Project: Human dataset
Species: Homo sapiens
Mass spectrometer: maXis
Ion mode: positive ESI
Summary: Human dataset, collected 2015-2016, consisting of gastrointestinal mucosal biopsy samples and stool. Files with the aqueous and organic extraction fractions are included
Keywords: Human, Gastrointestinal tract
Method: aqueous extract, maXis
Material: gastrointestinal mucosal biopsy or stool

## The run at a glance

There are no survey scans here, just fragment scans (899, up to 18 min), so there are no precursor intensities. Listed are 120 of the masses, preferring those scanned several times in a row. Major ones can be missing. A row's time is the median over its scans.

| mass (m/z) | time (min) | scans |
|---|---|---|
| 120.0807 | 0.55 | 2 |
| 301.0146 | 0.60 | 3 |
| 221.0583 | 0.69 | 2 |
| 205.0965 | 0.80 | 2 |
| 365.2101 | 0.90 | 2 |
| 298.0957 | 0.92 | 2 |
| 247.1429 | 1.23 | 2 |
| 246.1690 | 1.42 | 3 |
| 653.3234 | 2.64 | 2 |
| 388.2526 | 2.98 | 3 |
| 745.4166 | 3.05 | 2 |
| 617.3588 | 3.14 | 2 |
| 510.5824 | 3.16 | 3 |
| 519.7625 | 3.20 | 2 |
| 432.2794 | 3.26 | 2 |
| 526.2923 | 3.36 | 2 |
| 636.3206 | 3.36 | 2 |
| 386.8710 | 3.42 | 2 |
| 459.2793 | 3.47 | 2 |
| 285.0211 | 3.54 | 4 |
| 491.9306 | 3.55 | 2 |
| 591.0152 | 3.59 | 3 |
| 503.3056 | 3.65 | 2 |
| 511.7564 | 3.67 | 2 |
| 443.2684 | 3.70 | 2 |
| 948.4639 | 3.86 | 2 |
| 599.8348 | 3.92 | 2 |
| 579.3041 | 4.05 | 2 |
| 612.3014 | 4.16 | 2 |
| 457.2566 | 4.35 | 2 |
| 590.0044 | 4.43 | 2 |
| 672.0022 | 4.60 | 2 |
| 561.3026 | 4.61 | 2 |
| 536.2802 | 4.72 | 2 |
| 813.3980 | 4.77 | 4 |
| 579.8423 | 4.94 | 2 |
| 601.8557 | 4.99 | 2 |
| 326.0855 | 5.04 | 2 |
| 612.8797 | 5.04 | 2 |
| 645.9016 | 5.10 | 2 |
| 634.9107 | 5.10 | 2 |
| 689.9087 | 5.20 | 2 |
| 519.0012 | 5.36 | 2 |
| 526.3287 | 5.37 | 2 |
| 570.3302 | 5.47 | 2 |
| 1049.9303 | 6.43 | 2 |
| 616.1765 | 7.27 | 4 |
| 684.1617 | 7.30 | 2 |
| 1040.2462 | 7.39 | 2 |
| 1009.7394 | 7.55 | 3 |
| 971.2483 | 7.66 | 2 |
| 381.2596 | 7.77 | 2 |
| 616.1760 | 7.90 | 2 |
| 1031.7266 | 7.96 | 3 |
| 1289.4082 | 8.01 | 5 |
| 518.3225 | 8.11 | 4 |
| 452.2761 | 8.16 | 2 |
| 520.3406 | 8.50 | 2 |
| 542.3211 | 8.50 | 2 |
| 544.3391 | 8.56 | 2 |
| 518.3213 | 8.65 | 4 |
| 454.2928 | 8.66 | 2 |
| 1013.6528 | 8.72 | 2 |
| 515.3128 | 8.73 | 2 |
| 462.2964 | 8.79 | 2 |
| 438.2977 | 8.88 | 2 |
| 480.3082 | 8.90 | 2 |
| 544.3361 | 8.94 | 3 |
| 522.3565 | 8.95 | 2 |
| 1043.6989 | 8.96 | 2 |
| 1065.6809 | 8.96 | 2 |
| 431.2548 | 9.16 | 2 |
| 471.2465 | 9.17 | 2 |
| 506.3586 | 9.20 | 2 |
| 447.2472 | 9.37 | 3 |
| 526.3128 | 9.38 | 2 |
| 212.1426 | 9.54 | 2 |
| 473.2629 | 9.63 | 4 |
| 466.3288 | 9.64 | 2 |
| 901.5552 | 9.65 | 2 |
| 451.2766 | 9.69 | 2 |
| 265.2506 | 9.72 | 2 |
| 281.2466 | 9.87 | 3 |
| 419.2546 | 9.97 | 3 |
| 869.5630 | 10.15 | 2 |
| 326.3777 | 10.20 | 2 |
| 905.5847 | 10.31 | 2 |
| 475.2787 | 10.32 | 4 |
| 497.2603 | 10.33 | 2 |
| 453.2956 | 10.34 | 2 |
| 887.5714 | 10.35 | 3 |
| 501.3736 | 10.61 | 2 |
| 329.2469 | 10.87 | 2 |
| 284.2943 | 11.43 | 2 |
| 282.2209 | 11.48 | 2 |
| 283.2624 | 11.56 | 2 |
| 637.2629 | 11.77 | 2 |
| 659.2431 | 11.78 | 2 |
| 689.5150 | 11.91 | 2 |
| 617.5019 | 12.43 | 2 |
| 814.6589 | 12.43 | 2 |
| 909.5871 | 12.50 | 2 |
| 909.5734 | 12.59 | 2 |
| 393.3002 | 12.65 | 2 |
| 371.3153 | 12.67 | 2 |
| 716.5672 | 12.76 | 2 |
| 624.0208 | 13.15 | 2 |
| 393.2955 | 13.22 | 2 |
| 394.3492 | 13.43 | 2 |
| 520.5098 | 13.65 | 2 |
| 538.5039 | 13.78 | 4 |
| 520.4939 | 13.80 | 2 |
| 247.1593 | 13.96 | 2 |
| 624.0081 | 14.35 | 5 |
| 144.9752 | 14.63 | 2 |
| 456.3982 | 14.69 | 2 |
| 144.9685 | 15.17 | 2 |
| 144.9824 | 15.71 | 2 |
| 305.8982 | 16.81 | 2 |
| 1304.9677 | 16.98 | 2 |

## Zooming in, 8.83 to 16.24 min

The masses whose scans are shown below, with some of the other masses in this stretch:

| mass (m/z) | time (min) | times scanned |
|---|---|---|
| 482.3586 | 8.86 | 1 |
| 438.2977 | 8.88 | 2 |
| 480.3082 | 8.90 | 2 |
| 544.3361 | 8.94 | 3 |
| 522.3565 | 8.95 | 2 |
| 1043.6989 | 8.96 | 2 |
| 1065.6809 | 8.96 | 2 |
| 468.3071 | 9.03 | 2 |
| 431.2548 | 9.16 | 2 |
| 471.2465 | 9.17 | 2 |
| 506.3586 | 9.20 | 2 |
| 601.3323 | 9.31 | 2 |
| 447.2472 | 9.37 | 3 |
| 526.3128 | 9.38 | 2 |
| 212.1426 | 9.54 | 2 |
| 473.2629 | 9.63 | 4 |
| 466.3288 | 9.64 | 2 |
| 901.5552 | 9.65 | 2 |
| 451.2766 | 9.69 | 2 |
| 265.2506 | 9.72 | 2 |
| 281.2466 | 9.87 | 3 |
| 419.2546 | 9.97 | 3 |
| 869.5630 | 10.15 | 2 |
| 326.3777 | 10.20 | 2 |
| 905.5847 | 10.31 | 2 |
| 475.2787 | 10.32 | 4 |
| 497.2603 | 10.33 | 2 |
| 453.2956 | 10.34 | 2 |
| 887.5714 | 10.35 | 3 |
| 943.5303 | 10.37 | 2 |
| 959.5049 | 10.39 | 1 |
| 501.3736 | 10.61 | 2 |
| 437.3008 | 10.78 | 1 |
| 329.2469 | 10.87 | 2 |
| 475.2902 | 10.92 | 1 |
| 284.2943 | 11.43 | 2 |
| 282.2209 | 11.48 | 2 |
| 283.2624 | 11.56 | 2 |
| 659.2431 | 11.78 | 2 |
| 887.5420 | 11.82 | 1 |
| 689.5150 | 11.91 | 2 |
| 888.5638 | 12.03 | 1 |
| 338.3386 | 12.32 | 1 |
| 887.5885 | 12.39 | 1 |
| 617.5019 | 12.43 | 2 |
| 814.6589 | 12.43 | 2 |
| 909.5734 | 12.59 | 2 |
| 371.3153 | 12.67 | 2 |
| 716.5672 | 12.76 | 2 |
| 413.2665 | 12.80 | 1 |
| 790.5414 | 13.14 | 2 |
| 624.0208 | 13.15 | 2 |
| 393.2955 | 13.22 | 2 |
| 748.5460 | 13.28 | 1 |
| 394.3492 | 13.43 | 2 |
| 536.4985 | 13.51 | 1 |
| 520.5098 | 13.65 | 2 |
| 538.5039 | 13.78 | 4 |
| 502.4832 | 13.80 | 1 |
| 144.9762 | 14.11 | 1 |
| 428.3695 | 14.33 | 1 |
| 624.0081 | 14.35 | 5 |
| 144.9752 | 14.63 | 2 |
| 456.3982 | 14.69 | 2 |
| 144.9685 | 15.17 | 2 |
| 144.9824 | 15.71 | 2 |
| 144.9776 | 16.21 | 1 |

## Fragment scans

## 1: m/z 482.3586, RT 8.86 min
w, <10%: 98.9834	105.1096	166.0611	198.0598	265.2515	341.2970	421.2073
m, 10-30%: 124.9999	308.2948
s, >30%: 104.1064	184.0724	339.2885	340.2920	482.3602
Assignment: Likely the lipid LPC O-16:0 (C24H52NO6P, [M+H]+). Confidence 0.72.
Peak formulas, by exact mass: 482.3602 C24H53NO6P+ (precursor); 339.2885 C21H39O3+; 265.2515 C18H33O+; 184.0724 C5H15NO4P+; 166.0611 C5H13NO3P+; 124.9999 C2H6O4P+; 104.1064 C5H14NO+; 98.9834 H4O4P+

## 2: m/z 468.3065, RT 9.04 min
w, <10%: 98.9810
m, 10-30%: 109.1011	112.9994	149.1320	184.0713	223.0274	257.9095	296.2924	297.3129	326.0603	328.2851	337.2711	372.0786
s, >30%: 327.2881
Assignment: Best ion formula, uncertain: C22H47NO7P+. Confidence 0.76. Class: Glycerophospholipids.
Peak formulas, by exact mass: 337.2711 C21H37O3+; 328.2851 C19H38NO3+; 327.2881 C20H39O3+; 297.3129 C20H41O+; 296.2924 C19H38NO+; 184.0713 C5H15NO4P+; 149.1320 C11H17+; 112.9994 CH6O4P+; 109.1011 C8H13+

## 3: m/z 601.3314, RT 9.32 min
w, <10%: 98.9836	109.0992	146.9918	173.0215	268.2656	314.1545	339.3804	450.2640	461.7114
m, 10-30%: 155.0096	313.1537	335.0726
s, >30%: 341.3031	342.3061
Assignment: Likely the lipid LPI 18:0 (C27H53O12P, [M+H]+). Confidence 0.76.
Peak formulas, by exact mass: 341.3031 C21H41O3+; 335.0726 C9H20O11P+; 313.1537 C16H26O4P+; 155.0096 C3H8O5P+; 146.9918 C4H3O6+; 98.9836 H4O4P+

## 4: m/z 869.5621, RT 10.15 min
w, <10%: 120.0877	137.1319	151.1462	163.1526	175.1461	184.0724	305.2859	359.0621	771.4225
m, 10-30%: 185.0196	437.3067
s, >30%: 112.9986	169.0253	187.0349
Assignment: Best ion formula, uncertain: C44H87O12P2+. Another ion of the same compound would help confirm this. Confidence 0.50.
Peak formulas, by exact mass: 187.0349 C4H12O6P+; 185.0196 C4H10O6P+; 175.1461 C13H19+; 169.0253 C4H10O5P+; 137.1319 C10H17+; 112.9986 CH6O4P+

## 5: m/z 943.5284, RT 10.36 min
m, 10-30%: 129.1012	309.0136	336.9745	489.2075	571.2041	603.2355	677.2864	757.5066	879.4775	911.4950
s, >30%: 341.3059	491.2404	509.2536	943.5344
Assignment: Precursor loses CH4O to 911.4950.

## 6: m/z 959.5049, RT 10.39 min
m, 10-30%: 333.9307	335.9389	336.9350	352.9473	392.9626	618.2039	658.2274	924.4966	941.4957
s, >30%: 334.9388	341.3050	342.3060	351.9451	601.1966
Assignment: Precursor loses H2O to 941.4957.

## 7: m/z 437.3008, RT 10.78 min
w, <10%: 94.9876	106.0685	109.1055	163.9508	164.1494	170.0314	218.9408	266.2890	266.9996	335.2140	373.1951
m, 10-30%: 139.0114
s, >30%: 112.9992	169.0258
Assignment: Best ion formula, uncertain: C22H46O6P+. Confidence 0.66.
Peak formulas, by exact mass: 169.0258 C4H10O5P+; 112.9992 CH6O4P+

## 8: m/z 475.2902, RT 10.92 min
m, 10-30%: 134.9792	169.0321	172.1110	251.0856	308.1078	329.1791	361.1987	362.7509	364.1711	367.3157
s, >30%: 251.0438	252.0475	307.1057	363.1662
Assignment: By mass alone: 172.1110 C12H14N+.

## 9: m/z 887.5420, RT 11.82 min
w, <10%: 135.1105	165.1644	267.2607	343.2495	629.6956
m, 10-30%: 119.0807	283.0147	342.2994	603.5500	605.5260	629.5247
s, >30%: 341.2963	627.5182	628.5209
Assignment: By mass alone: 119.0807 C4H11N2O2+.

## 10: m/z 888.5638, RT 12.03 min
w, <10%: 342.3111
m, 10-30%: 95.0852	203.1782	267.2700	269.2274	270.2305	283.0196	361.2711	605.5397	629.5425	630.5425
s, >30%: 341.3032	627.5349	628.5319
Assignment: Tentatively the lipid PI 36:1 (C45H85O13P, [M+Na]+). What was isolated is the M+1 isotope of that ion. Confidence 0.60.

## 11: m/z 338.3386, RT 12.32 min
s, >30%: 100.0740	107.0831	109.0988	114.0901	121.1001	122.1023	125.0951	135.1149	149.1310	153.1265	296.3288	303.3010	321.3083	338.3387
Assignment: Tentatively the lipid FA 22:1 amide (C22H43NO, [M+H]+). This scan alone may not settle the call. Confidence 0.58.
Peak formulas, by exact mass: 338.3387 C22H44NO+ (precursor); 303.3010 C22H39+ loss of H2O + NH3; 296.3288 C20H42N+ loss of C2H2O; 153.1265 C10H17O+; 149.1310 C11H17+; 125.0951 C8H13O+; 121.1001 C9H13+; 114.0901 C6H12NO+; 100.0740 C5H10NO+

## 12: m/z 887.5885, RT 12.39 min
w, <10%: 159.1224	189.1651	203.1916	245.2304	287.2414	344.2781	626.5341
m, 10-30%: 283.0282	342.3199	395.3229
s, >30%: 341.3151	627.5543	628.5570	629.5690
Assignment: By mass alone: 159.1224 C6H15N4O+.

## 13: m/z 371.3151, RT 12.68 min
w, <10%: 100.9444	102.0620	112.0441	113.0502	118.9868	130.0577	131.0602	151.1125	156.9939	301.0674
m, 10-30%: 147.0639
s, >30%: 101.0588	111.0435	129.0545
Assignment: Likely Di(2-ethylhexyl) adipate, CCCCC(CC)COC(=O)CCCCC(=O)OCC(CC)CCCC (C22H42O4, [M+H]+). Confidence 0.82. Class: Fatty Acyls.
Structure candidates for C22H42O4 [M+H]+, most likely first: 0.82 Di(2-ethylhexyl) adipate, CCCCC(CC)COC(=O)CCCCC(=O)OCC(CC)CCCC; 0.18 none of these
Peak formulas, by exact mass: 147.0639 C6H11O4+; 129.0545 C6H9O3+; 111.0435 C6H7O2+; 101.0588 C5H9O2+

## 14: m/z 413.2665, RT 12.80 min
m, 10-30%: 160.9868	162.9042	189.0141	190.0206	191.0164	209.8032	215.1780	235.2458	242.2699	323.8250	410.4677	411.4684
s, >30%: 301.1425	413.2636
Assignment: Best ion formula, uncertain: C24H38NaO4+.

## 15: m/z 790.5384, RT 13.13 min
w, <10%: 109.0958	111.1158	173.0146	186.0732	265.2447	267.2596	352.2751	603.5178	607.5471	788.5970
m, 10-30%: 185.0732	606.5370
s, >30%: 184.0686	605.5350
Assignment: Ion formula C45H77NO8P+; adduct and structure open. This scan alone may not settle the call. Some main peaks are unassigned, so the spectrum may be mixed.

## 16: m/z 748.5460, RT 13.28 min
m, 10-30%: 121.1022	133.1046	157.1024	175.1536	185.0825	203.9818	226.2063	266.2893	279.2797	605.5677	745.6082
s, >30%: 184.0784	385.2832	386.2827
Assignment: Best ion formula, uncertain: C40H79NO9P+. This scan alone may not settle the call. Some main peaks are unassigned, so the spectrum may be mixed.

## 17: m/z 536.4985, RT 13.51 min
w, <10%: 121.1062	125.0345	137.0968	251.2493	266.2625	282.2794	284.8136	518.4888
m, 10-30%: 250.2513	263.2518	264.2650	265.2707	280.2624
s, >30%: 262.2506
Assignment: Best ion formula, uncertain: C34H66NO3+. This scan alone may not settle the call. Confidence 0.74.
Peak formulas, by exact mass: 518.4888 C34H64NO2+ loss of H2O; 282.2794 C18H36NO+; 280.2624 C18H34NO+; 262.2506 C18H32N+; 250.2513 C17H32N+

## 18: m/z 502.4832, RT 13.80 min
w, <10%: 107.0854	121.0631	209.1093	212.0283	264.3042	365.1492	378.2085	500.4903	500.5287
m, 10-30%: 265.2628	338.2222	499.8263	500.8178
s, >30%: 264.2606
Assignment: By mass alone: 107.0854 C8H11+.

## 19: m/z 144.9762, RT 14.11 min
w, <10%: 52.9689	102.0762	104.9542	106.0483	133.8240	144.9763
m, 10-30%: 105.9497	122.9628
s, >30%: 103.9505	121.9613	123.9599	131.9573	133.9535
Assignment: Reads as inorganic or metal-containing ion. Confidence 0.80.

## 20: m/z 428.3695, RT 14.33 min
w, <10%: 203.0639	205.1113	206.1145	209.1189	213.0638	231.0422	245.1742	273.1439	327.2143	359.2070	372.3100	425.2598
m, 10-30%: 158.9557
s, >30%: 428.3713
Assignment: Best ion formula, uncertain: C25H50NO4+. This scan alone may not settle the call.

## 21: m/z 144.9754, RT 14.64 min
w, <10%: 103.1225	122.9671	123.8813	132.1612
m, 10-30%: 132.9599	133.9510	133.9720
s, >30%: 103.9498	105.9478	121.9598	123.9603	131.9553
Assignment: Reads as inorganic or metal-containing ion. Confidence 0.80.

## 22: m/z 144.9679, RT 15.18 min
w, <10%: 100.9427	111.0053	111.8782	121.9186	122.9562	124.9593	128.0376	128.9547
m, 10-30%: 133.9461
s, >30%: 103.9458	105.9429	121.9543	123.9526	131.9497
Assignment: Reads as inorganic or metal-containing ion. Confidence 0.80.

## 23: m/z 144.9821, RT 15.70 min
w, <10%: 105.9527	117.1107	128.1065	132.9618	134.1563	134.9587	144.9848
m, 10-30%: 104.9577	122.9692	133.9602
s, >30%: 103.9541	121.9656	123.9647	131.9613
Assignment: Reads as inorganic or metal-containing ion. Confidence 0.80.

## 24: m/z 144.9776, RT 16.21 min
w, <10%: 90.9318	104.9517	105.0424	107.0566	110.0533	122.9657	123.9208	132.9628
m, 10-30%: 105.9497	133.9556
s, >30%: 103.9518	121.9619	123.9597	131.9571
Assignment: Reads as inorganic or metal-containing ion. Confidence 0.80.

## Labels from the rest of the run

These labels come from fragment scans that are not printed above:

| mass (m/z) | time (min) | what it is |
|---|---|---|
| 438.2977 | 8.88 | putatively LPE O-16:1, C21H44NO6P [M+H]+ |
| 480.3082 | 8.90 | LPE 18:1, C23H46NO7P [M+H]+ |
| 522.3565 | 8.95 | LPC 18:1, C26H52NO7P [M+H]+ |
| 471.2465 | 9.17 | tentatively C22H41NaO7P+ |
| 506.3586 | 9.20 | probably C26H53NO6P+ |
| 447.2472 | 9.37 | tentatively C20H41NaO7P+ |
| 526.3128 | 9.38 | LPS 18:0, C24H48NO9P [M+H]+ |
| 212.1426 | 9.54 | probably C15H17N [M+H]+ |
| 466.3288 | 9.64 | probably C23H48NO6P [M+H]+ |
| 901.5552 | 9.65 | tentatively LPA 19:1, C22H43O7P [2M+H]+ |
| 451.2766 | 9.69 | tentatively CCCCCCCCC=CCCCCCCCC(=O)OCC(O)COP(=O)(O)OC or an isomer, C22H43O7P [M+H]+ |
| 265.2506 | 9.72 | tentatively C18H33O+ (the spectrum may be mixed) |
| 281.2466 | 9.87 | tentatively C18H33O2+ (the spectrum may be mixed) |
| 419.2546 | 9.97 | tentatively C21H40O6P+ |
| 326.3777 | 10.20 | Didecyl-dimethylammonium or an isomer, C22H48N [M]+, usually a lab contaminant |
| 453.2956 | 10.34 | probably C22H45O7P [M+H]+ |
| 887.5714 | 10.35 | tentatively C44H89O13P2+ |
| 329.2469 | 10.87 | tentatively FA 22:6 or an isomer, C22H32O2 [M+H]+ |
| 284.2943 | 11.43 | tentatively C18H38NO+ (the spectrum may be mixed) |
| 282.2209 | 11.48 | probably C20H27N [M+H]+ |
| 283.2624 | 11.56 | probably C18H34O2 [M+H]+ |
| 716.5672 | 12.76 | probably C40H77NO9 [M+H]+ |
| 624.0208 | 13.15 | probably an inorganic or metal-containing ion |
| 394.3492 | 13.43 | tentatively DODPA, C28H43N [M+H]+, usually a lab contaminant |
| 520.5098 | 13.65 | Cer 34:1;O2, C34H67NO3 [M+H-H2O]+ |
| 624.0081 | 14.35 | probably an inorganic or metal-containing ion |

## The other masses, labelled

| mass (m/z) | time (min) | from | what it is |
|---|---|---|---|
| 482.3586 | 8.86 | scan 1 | likely LPC O-16:0, C24H52NO6P [M+H]+ |
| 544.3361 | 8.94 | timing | probably [M+Na]+ of the molecule that gives 522.3565 (LPC 18:1) |
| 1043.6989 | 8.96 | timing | probably [2M+H]+ of the molecule that gives 522.3565 (LPC 18:1) |
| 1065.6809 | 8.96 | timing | probably [2M+Na]+ of the molecule that gives 522.3565 (LPC 18:1) |
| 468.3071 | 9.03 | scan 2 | tentatively C22H47NO7P+ |
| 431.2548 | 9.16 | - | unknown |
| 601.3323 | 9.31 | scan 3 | likely LPI 18:0, C27H53O12P [M+H]+ |
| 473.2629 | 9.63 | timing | probably [M+Na]+ of the molecule that gives 901.5552 (tentatively LPA 19:1) |
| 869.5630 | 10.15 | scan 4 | tentatively C44H87O12P2+ |
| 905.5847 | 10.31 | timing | probably [2M+H]+ of the molecule that gives 453.2956 (C22H45O7P) |
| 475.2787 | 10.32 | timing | probably [M+Na]+ of the molecule that gives 453.2956 (C22H45O7P) |
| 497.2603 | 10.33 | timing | probably [M+2Na-H]+ of the molecule that gives 453.2956 (C22H45O7P) |
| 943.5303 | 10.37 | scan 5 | unknown |
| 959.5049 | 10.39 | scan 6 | unknown |
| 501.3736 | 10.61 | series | likely a PEG-type polymer or detergent, in a series with steps of C2H4O |
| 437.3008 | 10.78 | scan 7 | tentatively C22H46O6P+ |
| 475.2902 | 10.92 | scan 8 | unknown |
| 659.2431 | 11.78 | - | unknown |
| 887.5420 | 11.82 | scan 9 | unknown |
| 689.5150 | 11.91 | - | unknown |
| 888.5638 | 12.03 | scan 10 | perhaps an isotope peak of C45H85NaO13P+ |
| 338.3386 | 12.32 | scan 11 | tentatively FA 22:1 amide, C22H43NO [M+H]+, usually a lab contaminant |
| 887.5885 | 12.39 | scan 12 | unknown |
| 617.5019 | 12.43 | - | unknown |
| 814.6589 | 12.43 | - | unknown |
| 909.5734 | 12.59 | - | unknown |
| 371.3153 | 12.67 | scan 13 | likely Di(2-ethylhexyl) adipate, C22H42O4 [M+H]+, usually a lab contaminant |
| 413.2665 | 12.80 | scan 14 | tentatively C24H38NaO4+ |
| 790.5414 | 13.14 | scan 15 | probably C45H77NO8P+ (the spectrum may be mixed) |
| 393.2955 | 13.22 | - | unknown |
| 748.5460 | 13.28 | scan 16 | tentatively C40H79NO9P+ (the spectrum may be mixed) |
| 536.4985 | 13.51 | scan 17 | tentatively C34H66NO3+ |
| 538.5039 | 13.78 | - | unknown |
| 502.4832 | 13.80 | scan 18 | unknown |
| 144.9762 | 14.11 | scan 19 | probably an inorganic or metal-containing ion |
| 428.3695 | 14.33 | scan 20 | tentatively C25H50NO4+ |
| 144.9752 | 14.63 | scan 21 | probably an inorganic or metal-containing ion |
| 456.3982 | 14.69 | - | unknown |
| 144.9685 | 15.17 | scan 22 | probably an inorganic or metal-containing ion |
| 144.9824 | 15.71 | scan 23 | probably an inorganic or metal-containing ion |
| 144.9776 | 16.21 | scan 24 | probably an inorganic or metal-containing ion |

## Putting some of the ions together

- At 8.95 min, 4 masses probably come from one molecule, LPC 18:1 (C26H52NO7P): 522.3565 [M+H]+, 544.3361 [M+Na]+, 1043.6989 [2M+H]+ and 1065.6809 [2M+Na]+.
- At 9.65 min, 2 masses probably come from one molecule, tentatively LPA 19:1 (C22H43O7P): 901.5552 [2M+H]+ and 473.2629 [M+Na]+.
- At 10.34 min, 4 masses probably come from one molecule, C22H45O7P: 453.2956 [M+H]+, 475.2787 [M+Na]+, 497.2603 [M+2Na-H]+ and 905.5847 [2M+H]+.